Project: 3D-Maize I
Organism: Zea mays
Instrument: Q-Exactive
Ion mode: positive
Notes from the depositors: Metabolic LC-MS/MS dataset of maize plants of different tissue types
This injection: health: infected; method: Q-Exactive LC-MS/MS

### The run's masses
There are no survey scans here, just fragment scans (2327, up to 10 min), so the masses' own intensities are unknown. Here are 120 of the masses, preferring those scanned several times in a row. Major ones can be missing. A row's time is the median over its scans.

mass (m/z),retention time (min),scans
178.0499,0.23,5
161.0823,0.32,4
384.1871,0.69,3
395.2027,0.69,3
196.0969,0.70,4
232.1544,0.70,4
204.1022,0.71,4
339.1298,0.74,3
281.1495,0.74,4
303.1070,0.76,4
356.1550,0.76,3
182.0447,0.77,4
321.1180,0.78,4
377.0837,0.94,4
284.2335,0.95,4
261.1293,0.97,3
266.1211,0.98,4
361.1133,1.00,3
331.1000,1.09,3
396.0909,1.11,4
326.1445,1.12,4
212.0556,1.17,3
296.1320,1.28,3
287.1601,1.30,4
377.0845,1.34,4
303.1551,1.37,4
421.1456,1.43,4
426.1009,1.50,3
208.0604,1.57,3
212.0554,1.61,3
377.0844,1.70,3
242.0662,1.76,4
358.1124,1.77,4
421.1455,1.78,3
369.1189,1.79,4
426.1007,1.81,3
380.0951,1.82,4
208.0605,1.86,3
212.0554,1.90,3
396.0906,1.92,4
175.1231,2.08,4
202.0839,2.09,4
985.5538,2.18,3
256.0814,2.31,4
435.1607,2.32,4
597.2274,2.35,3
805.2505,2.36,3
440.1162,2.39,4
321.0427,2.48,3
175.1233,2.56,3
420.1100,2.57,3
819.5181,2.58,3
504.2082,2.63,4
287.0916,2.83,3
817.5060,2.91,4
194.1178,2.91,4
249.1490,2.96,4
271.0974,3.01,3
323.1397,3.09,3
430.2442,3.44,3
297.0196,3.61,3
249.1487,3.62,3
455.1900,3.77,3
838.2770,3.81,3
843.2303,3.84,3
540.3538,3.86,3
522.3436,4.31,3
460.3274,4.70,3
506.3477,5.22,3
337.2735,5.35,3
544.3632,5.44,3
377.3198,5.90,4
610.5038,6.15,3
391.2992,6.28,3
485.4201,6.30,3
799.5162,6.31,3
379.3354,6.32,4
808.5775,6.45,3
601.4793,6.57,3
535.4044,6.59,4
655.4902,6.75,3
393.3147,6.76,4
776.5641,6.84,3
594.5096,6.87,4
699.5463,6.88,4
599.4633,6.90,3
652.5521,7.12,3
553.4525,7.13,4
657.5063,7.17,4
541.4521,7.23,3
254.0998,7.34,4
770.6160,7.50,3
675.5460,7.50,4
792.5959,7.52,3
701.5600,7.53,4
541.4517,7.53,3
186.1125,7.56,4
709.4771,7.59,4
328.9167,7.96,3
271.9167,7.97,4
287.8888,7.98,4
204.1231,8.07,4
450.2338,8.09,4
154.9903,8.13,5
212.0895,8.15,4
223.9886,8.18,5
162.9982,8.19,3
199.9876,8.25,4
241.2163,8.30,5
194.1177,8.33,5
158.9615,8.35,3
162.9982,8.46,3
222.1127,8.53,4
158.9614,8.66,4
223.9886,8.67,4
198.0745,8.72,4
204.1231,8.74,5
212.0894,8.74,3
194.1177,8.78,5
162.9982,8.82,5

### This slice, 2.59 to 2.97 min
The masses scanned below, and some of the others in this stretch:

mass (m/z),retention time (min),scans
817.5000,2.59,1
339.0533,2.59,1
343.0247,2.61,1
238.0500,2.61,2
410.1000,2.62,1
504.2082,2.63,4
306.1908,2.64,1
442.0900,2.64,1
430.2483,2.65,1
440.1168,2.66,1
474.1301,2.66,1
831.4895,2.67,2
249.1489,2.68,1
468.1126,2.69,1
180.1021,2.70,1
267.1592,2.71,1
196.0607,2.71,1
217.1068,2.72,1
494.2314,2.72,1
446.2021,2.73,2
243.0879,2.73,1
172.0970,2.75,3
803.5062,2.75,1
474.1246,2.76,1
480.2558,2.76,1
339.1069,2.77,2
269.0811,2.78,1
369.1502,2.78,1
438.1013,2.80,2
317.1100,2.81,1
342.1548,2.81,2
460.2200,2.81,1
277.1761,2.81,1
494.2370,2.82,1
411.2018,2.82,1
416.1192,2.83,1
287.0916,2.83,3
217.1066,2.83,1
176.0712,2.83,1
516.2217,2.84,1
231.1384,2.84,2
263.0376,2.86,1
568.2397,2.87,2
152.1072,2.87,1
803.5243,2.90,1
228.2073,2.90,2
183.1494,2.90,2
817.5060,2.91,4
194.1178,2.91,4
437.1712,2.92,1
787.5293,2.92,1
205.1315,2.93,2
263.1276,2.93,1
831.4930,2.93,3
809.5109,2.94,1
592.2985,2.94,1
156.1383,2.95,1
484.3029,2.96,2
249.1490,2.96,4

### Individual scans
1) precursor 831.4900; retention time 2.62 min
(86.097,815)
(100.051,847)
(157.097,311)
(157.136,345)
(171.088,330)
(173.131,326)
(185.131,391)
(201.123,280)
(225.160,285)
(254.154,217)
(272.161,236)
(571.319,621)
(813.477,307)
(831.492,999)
By mass alone: 171.088 C6H11N4O2+, 157.097 C7H13N2O2+, 100.051 C3H6N3O+, 86.097 C5H12N+. Formula: undetermined. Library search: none.

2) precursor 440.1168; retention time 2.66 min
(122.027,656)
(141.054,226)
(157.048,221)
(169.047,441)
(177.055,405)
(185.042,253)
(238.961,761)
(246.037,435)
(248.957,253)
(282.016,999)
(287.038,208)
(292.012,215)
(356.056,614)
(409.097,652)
Best ion formula, uncertain: C17H23NNaO11+. A better scan would help confirm this.

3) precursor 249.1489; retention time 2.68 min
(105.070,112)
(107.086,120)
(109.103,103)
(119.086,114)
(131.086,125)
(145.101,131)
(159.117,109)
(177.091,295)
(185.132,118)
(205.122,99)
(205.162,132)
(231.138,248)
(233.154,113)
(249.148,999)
Ion formula C15H21O3+; adduct and structure open.
Peaks: 249.148 precursor; 231.138 C15H19O2+ (H2O lost); 205.122 C13H17O2+ (C2H4O lost); 185.132 C14H17+ (CH2O2 + H2O lost); 177.091 C11H13O2+ (C4H8O lost); 159.117 C12H15+ (C3H6O3 lost); 145.101 C11H13+; 131.086 C10H11+; 119.086 C9H11+; 107.086 C8H11+; 105.070 C8H9+

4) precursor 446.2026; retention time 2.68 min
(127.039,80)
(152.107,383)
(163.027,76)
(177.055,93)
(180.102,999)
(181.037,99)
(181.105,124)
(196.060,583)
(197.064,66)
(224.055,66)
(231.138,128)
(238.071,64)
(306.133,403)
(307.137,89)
By mass alone: 127.039 C6H7O3+. Formula candidates: C21H36NO5S2+ 0.12. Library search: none.

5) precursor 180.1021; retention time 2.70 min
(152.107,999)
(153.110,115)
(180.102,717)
[M+H]+ of C10H13NO2; best candidate, uncertain: fusaric acid, CCCCc1ccc(C(=O)O)nc1. Likely class: Pyridines and derivatives.
Ranked candidates for C10H13NO2 [M+H]+: fusaric acid, CCCCc1ccc(C(=O)O)nc1 0.57; not listed 0.43
Peaks: 180.102 precursor; 152.107 C9H14NO+ (CO lost)

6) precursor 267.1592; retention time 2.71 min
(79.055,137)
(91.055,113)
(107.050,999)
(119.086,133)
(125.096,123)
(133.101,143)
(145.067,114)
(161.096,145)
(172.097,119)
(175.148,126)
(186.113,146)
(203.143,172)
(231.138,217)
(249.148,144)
Ion formula C15H23O4+; adduct and structure open.
Peaks: 249.148 C15H21O3+ (H2O lost); 231.138 C15H19O2+ (2 H2O lost); 203.143 C14H19O+ (CH2O2 + H2O lost); 175.148 C13H19+ (C2H4O4 lost); 161.096 C11H13O+; 133.101 C10H13+; 125.096 C8H13O+; 119.086 C9H11+; 107.050 C7H7O+; 91.055 C7H7+; 79.055 C6H7+

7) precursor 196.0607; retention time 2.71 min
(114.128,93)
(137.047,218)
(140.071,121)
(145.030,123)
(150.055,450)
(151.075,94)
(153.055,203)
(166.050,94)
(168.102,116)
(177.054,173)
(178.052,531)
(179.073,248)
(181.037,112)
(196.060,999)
Likely formula C9H9NO4 ([M+H]+, ion C9H10NO4+).

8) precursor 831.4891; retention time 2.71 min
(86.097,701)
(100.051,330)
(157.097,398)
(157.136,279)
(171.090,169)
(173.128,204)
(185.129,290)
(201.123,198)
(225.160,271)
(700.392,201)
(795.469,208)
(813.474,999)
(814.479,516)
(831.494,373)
Losses from the precursor: 2 H2O to 795.469. By mass alone: 100.051 C3H6N3O+, 86.097 C5H12N+. Formula: undetermined. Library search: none.

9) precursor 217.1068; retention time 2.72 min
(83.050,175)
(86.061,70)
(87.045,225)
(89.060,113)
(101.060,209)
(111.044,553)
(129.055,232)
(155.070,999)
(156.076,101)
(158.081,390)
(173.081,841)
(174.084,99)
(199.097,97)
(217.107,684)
Tentatively Lactone G (AA-DEG), O=C1CCCCC(=O)OCCOCCO1 or a related isomer (C10H16O5, [M+H]+).
Ranked candidates for C10H16O5 [M+H]+: Lactone G (AA-DEG), O=C1CCCCC(=O)OCCOCCO1 0.30; not listed 0.70
Peaks: 217.107 precursor; 199.097 C10H15O4+ (H2O lost); 173.081 C8H13O4+ (C2H4O lost); 155.070 C8H11O3+ (C2H6O2 lost); 129.055 C6H9O3+ (C4H8O2 lost); 111.044 C6H7O2+; 101.060 C5H9O2+; 89.060 C4H9O2+; 87.045 C4H7O2+; 83.050 C5H7O+

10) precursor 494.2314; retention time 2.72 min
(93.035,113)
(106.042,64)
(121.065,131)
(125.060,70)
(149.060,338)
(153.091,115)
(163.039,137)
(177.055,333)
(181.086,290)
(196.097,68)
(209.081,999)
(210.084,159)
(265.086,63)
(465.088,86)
By mass alone: 125.060 C7H9O2+, 121.065 C8H9O+. Formula: undetermined. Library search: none.

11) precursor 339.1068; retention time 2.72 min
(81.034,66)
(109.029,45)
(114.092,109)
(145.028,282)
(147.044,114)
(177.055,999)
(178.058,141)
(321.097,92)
Best ion formula, uncertain: C16H19O8+.
Peaks: 321.097 C16H17O7+ (H2O lost); 177.055 C10H9O3+; 147.044 C9H7O2+; 145.028 C9H5O2+; 109.029 C6H5O2+; 81.034 C5H5O+

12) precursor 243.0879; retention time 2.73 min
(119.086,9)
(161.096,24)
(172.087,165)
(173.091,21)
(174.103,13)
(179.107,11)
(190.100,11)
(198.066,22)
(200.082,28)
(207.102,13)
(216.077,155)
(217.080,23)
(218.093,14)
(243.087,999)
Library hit: lumichrome; C12H10N4O2; [M+H]+; c1c(C)c(C)cc2nc3c(=O)[nH]c(=O)[nH]c3nc12. Stereochemistry is not determined. (Organoheterocyclic compounds > Pteridines and derivatives).
Peaks: 243.087 precursor; 216.077 C11H10N3O2+ (HCN lost); 200.082 C11H10N3O+ (HNCO lost); 198.066 C11H8N3O+ (CH3NO lost); 172.087 C10H10N3+ (C2HNO2 lost)

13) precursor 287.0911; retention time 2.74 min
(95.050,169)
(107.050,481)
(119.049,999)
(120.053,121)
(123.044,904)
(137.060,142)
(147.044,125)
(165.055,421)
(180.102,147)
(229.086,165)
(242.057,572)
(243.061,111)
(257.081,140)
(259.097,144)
Likely formula C16H14O5 ([M+H]+, ion C16H15O5+).
Peaks: 259.097 C15H15O4+ (CO lost); 257.081 C15H13O4+ (CH2O lost); 242.057 C14H10O4+•; 229.086 C14H13O3+ (C2H2O2 lost); 165.055 C9H9O3+; 147.044 C9H7O2+; 137.060 C8H9O2+; 123.044 C7H7O2+; 119.049 C8H7O+; 107.050 C7H7O+; 95.050 C6H7O+

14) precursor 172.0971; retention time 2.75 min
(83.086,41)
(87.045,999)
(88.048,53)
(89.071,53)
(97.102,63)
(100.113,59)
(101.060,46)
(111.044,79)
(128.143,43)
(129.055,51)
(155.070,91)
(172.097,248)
Ion formula C8H14NO3+; adduct and structure open.
Peaks: 172.097 precursor; 155.070 C8H11O3+ (NH3 lost); 129.055 C6H9O3+ (C2H5N lost); 111.044 C6H7O2+ (C2H7NO lost); 101.060 C5H9O2+ (C3H5NO lost); 100.113 C6H14N+ (C2O3 lost); 97.102 C7H13+ (CHNO3 lost); 87.045 C4H7O2+ (C4H7NO lost); 83.086 C6H11+ (C2H3NO3 lost)

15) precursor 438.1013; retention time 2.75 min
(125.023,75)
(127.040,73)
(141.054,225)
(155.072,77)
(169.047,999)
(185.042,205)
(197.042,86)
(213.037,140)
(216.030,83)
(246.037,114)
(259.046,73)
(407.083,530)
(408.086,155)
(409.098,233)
Likely formula C17H21NO11 ([M+Na]+, ion C17H21NNaO11+). Another ion of the same compound would help confirm this.
Peaks: 409.098 C16H20NNaO10+•; 407.083 C16H18NNaO10+•; 259.046 C10H11O8+; 246.037 C10H9NNaO5+; 216.030 C11H6NO4+; 213.037 C7H10NaO6+; 197.042 C7H10NaO5+; 185.042 C6H10NaO5+; 169.047 C6H10NaO4+; 141.054 C7H9O3+; 127.040 C6H7O3+; 125.023 C6H5O3+

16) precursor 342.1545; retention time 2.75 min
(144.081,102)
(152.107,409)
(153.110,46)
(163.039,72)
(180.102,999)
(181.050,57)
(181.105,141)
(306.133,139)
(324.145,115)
Likely formula C16H23NO7 ([M+H]+, ion C16H24NO7+).
Peaks: 324.145 C16H22NO6+ (H2O lost); 306.133 C16H20NO5+ (2 H2O lost); 181.050 C9H9O4+; 180.102 C10H14NO2+; 163.039 C9H7O3+; 152.107 C9H14NO+; 144.081 C10H10N+

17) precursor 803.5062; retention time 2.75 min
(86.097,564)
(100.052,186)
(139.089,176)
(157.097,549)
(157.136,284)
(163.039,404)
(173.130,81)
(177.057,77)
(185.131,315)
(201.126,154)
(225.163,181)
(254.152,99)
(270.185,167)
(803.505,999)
By mass alone: 157.097 C7H13N2O2+, 86.097 C5H12N+. Formula: undetermined. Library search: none.

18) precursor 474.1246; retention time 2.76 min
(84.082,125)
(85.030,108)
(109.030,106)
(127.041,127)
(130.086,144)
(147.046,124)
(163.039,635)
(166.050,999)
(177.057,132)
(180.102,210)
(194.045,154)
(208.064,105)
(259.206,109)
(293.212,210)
Best ion formula, uncertain: C19H24NO13+.
Peaks: 194.045 C9H8NO4+; 180.102 C10H14NO2+; 177.057 C13H7N+•; 166.050 C8H8NO3+; 163.039 C9H7O3+; 130.086 C6H12NO2+

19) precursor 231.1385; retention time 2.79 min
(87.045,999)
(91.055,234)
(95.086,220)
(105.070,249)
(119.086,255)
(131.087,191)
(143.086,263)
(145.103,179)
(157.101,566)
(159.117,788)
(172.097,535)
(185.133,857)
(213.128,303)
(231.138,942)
Ion formula C15H19O2+; adduct and structure open.
Peaks: 231.138 precursor; 213.128 C15H17O+ (H2O lost); 185.133 C14H17+ (CH2O2 lost); 159.117 C12H15+ (C3H4O2 lost); 157.101 C12H13+ (C3H6O2 lost); 143.086 C11H11+ (C4H8O2 lost); 119.086 C9H11+; 105.070 C8H9+; 95.086 C7H11+; 91.055 C7H7+; 87.045 C4H7O2+

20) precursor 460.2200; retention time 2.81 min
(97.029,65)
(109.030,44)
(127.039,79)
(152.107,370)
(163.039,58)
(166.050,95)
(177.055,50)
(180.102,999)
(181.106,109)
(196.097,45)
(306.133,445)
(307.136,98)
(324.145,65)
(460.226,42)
By mass alone: 127.039 C6H7O3+, 97.029 C5H5O2+. Formula: undetermined. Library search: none.

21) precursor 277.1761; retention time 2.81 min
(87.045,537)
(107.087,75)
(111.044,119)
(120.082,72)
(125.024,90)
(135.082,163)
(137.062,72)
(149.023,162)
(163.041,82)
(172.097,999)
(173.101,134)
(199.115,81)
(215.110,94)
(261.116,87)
Best ion formula, uncertain: C12H25N2O5+. A better scan would help confirm this.
Peaks: 172.097 C8H14NO3+; 149.023 C8H5O3+; 125.024 C6H5O3+; 111.044 C6H7O2+; 87.045 C4H7O2+

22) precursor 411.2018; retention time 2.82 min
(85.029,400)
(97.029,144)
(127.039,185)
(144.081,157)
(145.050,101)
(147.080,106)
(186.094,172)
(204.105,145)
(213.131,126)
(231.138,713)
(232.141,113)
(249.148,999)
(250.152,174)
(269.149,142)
Likely formula C21H30O8 ([M+H]+, ion C21H31O8+). Likely class: Prenol lipids.
Ranked candidates for C21H30O8 [M+H]+: CC1=CCC2C1C1OC(=O)C(C)=C1CCC2(C)OC1OC(CO)C(O)C(O)C1O 0.04; Hedyosumin E, CC1=CCC2C1CC1=C(C)C(=O)OC1CC2(C)OC1OC(CO)C(O)C(O)C1O 0.04; Sarcaglaboside A, C=C1CCC(OC2OC(CO)C(O)C(O)C2O)C2(C)CC3OC(=O)C(C)=C3CC12 0.03; not listed 0.89
Peaks: 249.148 C15H21O3+; 231.138 C15H19O2+; 147.080 C10H11O+; 145.050 C6H9O4+; 127.039 C6H7O3+; 97.029 C5H5O2+; 85.029 C4H5O2+

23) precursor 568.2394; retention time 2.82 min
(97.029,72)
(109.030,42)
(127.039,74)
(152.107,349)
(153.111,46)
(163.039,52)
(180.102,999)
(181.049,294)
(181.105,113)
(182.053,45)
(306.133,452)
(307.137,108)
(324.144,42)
Best ion formula, uncertain: C27H38NO12+.
Peaks: 324.144 C16H22NO6+; 306.133 C16H20NO5+; 181.049 C9H9O4+; 180.102 C10H14NO2+; 163.039 C9H7O3+; 152.107 C9H14NO+; 127.039 C6H7O3+; 97.029 C5H5O2+

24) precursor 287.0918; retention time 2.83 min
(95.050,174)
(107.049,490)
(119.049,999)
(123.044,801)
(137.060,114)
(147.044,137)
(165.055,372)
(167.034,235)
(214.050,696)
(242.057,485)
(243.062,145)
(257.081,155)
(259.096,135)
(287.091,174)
Likely formula C16H14O5 ([M+H]+, ion C16H15O5+).
Peaks: 287.091 precursor; 259.096 C15H15O4+ (CO lost); 257.081 C15H13O4+ (CH2O lost); 242.057 C14H10O4+•; 167.034 C8H7O4+; 165.055 C9H9O3+; 147.044 C9H7O2+; 137.060 C8H9O2+; 123.044 C7H7O2+; 119.049 C8H7O+; 107.049 C7H7O+; 95.050 C6H7O+

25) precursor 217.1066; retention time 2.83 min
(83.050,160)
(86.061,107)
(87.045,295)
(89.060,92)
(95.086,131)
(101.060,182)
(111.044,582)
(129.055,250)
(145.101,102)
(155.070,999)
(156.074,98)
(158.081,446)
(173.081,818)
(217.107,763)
Tentatively Lactone G (AA-DEG), O=C1CCCCC(=O)OCCOCCO1 or a related isomer (C10H16O5, [M+H]+).
Ranked candidates for C10H16O5 [M+H]+: Lactone G (AA-DEG), O=C1CCCCC(=O)OCCOCCO1 0.30; not listed 0.70
Peaks: 217.107 precursor; 173.081 C8H13O4+ (C2H4O lost); 155.070 C8H11O3+ (C2H6O2 lost); 129.055 C6H9O3+ (C4H8O2 lost); 111.044 C6H7O2+; 101.060 C5H9O2+; 95.086 C7H11+; 89.060 C4H9O2+; 87.045 C4H7O2+; 83.050 C5H7O+

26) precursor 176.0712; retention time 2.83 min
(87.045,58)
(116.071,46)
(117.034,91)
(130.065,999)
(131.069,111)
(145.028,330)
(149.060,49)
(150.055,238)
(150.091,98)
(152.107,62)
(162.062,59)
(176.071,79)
Losses from the precursor: CH5N to 145.028, CH2O2 to 130.065. Formula candidates: C10H10NO2+ 0.76. Top candidate: [M+H]+ of C10H9NO2. If C10H10NO2+: fragments: 150.055 C8H8NO2+, 149.060 C9H9O2+, 145.028 C9H5O2+, 130.065 C9H8N+, 117.034 C8H5O+, 87.045 C4H7O2+. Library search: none.

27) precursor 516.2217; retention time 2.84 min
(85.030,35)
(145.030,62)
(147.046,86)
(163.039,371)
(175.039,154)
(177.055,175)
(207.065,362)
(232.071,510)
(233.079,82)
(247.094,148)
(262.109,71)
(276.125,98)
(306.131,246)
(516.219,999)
Tentatively COc1cc(C(NCCO)C(CO)Oc2c(OC)cc(C=CCO)cc2OC)cc(OC)c1OC or a related isomer (C25H35NO9, [M+Na]+). A better scan would help confirm this.
Ranked candidates for C25H35NO9 [M+Na]+: COc1cc(C(NCCO)C(CO)Oc2c(OC)cc(C=CCO)cc2OC)cc(OC)c1OC 0.35; COc1cc(C(C(CO)Oc2c(OC)cc(C=CCO)cc2OC)N(C)CCO)cc(OC)c1O (in silico) 0.04; not listed 0.61
Peaks: 516.219 precursor; 306.131 C14H21NNaO5+; 262.109 C14H16NO4+; 247.094 C12H16NaO4+; 233.079 C11H14NaO4+; 232.071 C11H13NaO4+•; 207.065 C11H11O4+; 177.055 C10H9O3+; 175.039 C10H7O3+; 163.039 C9H7O3+; 85.030 C4H5O2+

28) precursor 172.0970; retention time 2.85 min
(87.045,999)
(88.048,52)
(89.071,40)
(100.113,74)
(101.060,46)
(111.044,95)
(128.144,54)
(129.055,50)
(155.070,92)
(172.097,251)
Ion formula C8H14NO3+; adduct and structure open.
Peaks: 172.097 precursor; 155.070 C8H11O3+ (NH3 lost); 129.055 C6H9O3+ (C2H5N lost); 111.044 C6H7O2+ (C2H7NO lost); 101.060 C5H9O2+ (C3H5NO lost); 100.113 C6H14N+ (C2O3 lost); 87.045 C4H7O2+ (C4H7NO lost)

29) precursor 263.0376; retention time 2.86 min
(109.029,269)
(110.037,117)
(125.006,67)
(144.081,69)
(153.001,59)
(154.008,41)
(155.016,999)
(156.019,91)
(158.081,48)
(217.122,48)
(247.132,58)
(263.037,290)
Formula candidates: C13H11O4S+ 0.71. Top candidate: [M+H]+ of C13H10O4S. If C13H11O4S+: peaks explained: 155.016 C7H7O2S+, 153.001 C7H5O2S+, 125.006 C6H5OS+, 109.029 C6H5O2+. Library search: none.

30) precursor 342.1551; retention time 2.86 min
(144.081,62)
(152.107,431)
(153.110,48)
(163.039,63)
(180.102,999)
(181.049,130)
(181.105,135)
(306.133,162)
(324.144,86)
Likely formula C16H23NO7 ([M+H]+, ion C16H24NO7+).
Peaks: 324.144 C16H22NO6+ (H2O lost); 306.133 C16H20NO5+ (2 H2O lost); 181.049 C9H9O4+; 180.102 C10H14NO2+; 163.039 C9H7O3+; 152.107 C9H14NO+; 144.081 C10H10N+

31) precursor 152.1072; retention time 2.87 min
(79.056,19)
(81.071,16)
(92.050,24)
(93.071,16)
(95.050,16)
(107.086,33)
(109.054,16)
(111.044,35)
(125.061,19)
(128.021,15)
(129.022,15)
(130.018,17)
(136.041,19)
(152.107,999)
Ion formula C9H14NO+; adduct and structure open. Possibly formed in the source.

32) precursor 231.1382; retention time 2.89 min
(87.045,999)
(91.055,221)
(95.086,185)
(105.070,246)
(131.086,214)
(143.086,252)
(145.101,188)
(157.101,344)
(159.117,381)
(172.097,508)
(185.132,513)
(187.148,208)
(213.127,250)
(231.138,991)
Ion formula C15H19O2+; adduct and structure open.
Ranked candidates: Dehydrocostus lactone, C=C1C(=O)OC2C1CCC(=C)C1CCC(=C)C12 as [M+H]+ 0.08; Atractylenolide III, C=C1CCCC2(C)CC3(O)OC(=O)C(C)=C3CC12 as [M+H-H2O]+ 0.04; C=C1C(=O)OC2C1CCC1(C)C3CC3C(=C)C21 as [M+H]+ 0.03; not listed 0.85
Peaks: 231.138 precursor; 213.127 C15H17O+ (H2O lost); 187.148 C14H19+ (CO2 lost); 185.132 C14H17+ (CH2O2 lost); 159.117 C12H15+ (C3H4O2 lost); 157.101 C12H13+ (C3H6O2 lost); 145.101 C11H13+ (C4H6O2 lost); 143.086 C11H11+ (C4H8O2 lost); 131.086 C10H11+; 105.070 C8H9+; 95.086 C7H11+; 91.055 C7H7+; 87.045 C4H7O2+

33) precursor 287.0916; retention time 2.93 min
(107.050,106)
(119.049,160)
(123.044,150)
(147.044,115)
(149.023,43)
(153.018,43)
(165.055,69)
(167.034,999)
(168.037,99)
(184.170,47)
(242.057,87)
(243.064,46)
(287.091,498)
[M+H]+ of C16H14O5. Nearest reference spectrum Sakuranetin, COc1cc(O)c2c(c1)OC(c1ccc(O)cc1)CC2=O; the fit is partial, so an isomer is as likely. (Phenylpropanoids and polyketides / Flavonoids).
Peaks: 287.091 precursor; 167.034 C8H7O4+; 147.044 C9H7O2+; 123.044 C7H7O2+; 119.049 C8H7O+; 107.050 C7H7O+

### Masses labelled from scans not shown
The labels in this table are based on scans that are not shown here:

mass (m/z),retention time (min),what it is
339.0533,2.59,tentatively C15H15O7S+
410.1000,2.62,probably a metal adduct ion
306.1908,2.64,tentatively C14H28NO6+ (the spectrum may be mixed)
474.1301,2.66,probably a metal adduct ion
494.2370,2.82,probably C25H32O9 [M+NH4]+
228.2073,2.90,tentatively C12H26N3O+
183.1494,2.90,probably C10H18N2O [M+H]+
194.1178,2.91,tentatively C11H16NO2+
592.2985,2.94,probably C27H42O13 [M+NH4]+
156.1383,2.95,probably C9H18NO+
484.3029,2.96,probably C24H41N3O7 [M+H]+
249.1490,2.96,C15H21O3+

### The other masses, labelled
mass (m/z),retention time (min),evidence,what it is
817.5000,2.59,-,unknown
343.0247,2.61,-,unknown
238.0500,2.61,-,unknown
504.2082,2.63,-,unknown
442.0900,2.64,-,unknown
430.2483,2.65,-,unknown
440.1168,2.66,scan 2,tentatively C17H23NNaO11+
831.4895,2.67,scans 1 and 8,unknown
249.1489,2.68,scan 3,C15H21O3+
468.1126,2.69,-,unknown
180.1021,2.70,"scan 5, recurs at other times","tentatively fusaric acid, C10H13NO2 [M+H]+ (perhaps background, or a peak's tail)"
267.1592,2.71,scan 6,C15H23O4+
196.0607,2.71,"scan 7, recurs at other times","probably C9H9NO4 [M+H]+ (perhaps background, or a peak's tail)"
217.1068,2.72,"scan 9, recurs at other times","tentatively Lactone G (AA-DEG) or an isomer, C10H16O5 [M+H]+, usually a lab contaminant (perhaps background, or a peak's tail)"
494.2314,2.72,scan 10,unknown
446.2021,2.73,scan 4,unknown
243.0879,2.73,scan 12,"putatively lumichrome, C12H10N4O2 [M+H]+"
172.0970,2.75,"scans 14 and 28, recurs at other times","C8H14NO3+ (perhaps background, or a peak's tail)"
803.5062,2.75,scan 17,unknown
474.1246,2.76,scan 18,tentatively C19H24NO13+
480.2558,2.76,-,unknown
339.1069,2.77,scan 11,tentatively C16H19O8+
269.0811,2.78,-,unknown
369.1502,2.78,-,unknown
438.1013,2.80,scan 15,probably C17H21NO11 [M+Na]+
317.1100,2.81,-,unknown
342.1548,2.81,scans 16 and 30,probably C16H23NO7 [M+H]+
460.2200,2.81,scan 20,unknown
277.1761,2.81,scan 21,tentatively C12H25N2O5+
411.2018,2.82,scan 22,probably C21H30O8 [M+H]+
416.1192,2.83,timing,probably [M+H]+ of the molecule that gives 438.1013 (C17H21NO11)
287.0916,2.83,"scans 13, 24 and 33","tentatively Sakuranetin or an isomer, C16H14O5 [M+H]+"
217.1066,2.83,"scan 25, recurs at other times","tentatively Lactone G (AA-DEG) or an isomer, C10H16O5 [M+H]+, usually a lab contaminant (perhaps background, or a peak's tail)"
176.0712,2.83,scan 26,unknown
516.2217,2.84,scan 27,"tentatively COc1cc(C(NCCO)C(CO)Oc2c(OC)cc(C=CCO)cc2OC)cc(OC)c1OC or an isomer, C25H35NO9 [M+Na]+"
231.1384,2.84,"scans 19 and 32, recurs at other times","C15H19O2+ (perhaps background, or a peak's tail)"
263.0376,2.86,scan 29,unknown
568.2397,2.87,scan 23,tentatively C27H38NO12+
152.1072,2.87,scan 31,probably C9H14NO+
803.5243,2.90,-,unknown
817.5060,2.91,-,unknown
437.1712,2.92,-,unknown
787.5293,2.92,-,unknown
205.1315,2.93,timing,probably [M+Na]+ of the molecule that gives 183.1494 (C10H18N2O)
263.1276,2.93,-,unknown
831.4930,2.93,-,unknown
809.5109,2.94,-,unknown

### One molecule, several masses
- At 2.80 min, 2 masses probably come from one molecule, C17H21NO11: 438.1013 [M+Na]+ and 416.1192 [M+H]+.
- At 2.90 min, 2 masses probably come from one molecule, C10H18N2O: 183.1494 [M+H]+ and 205.1315 [M+Na]+.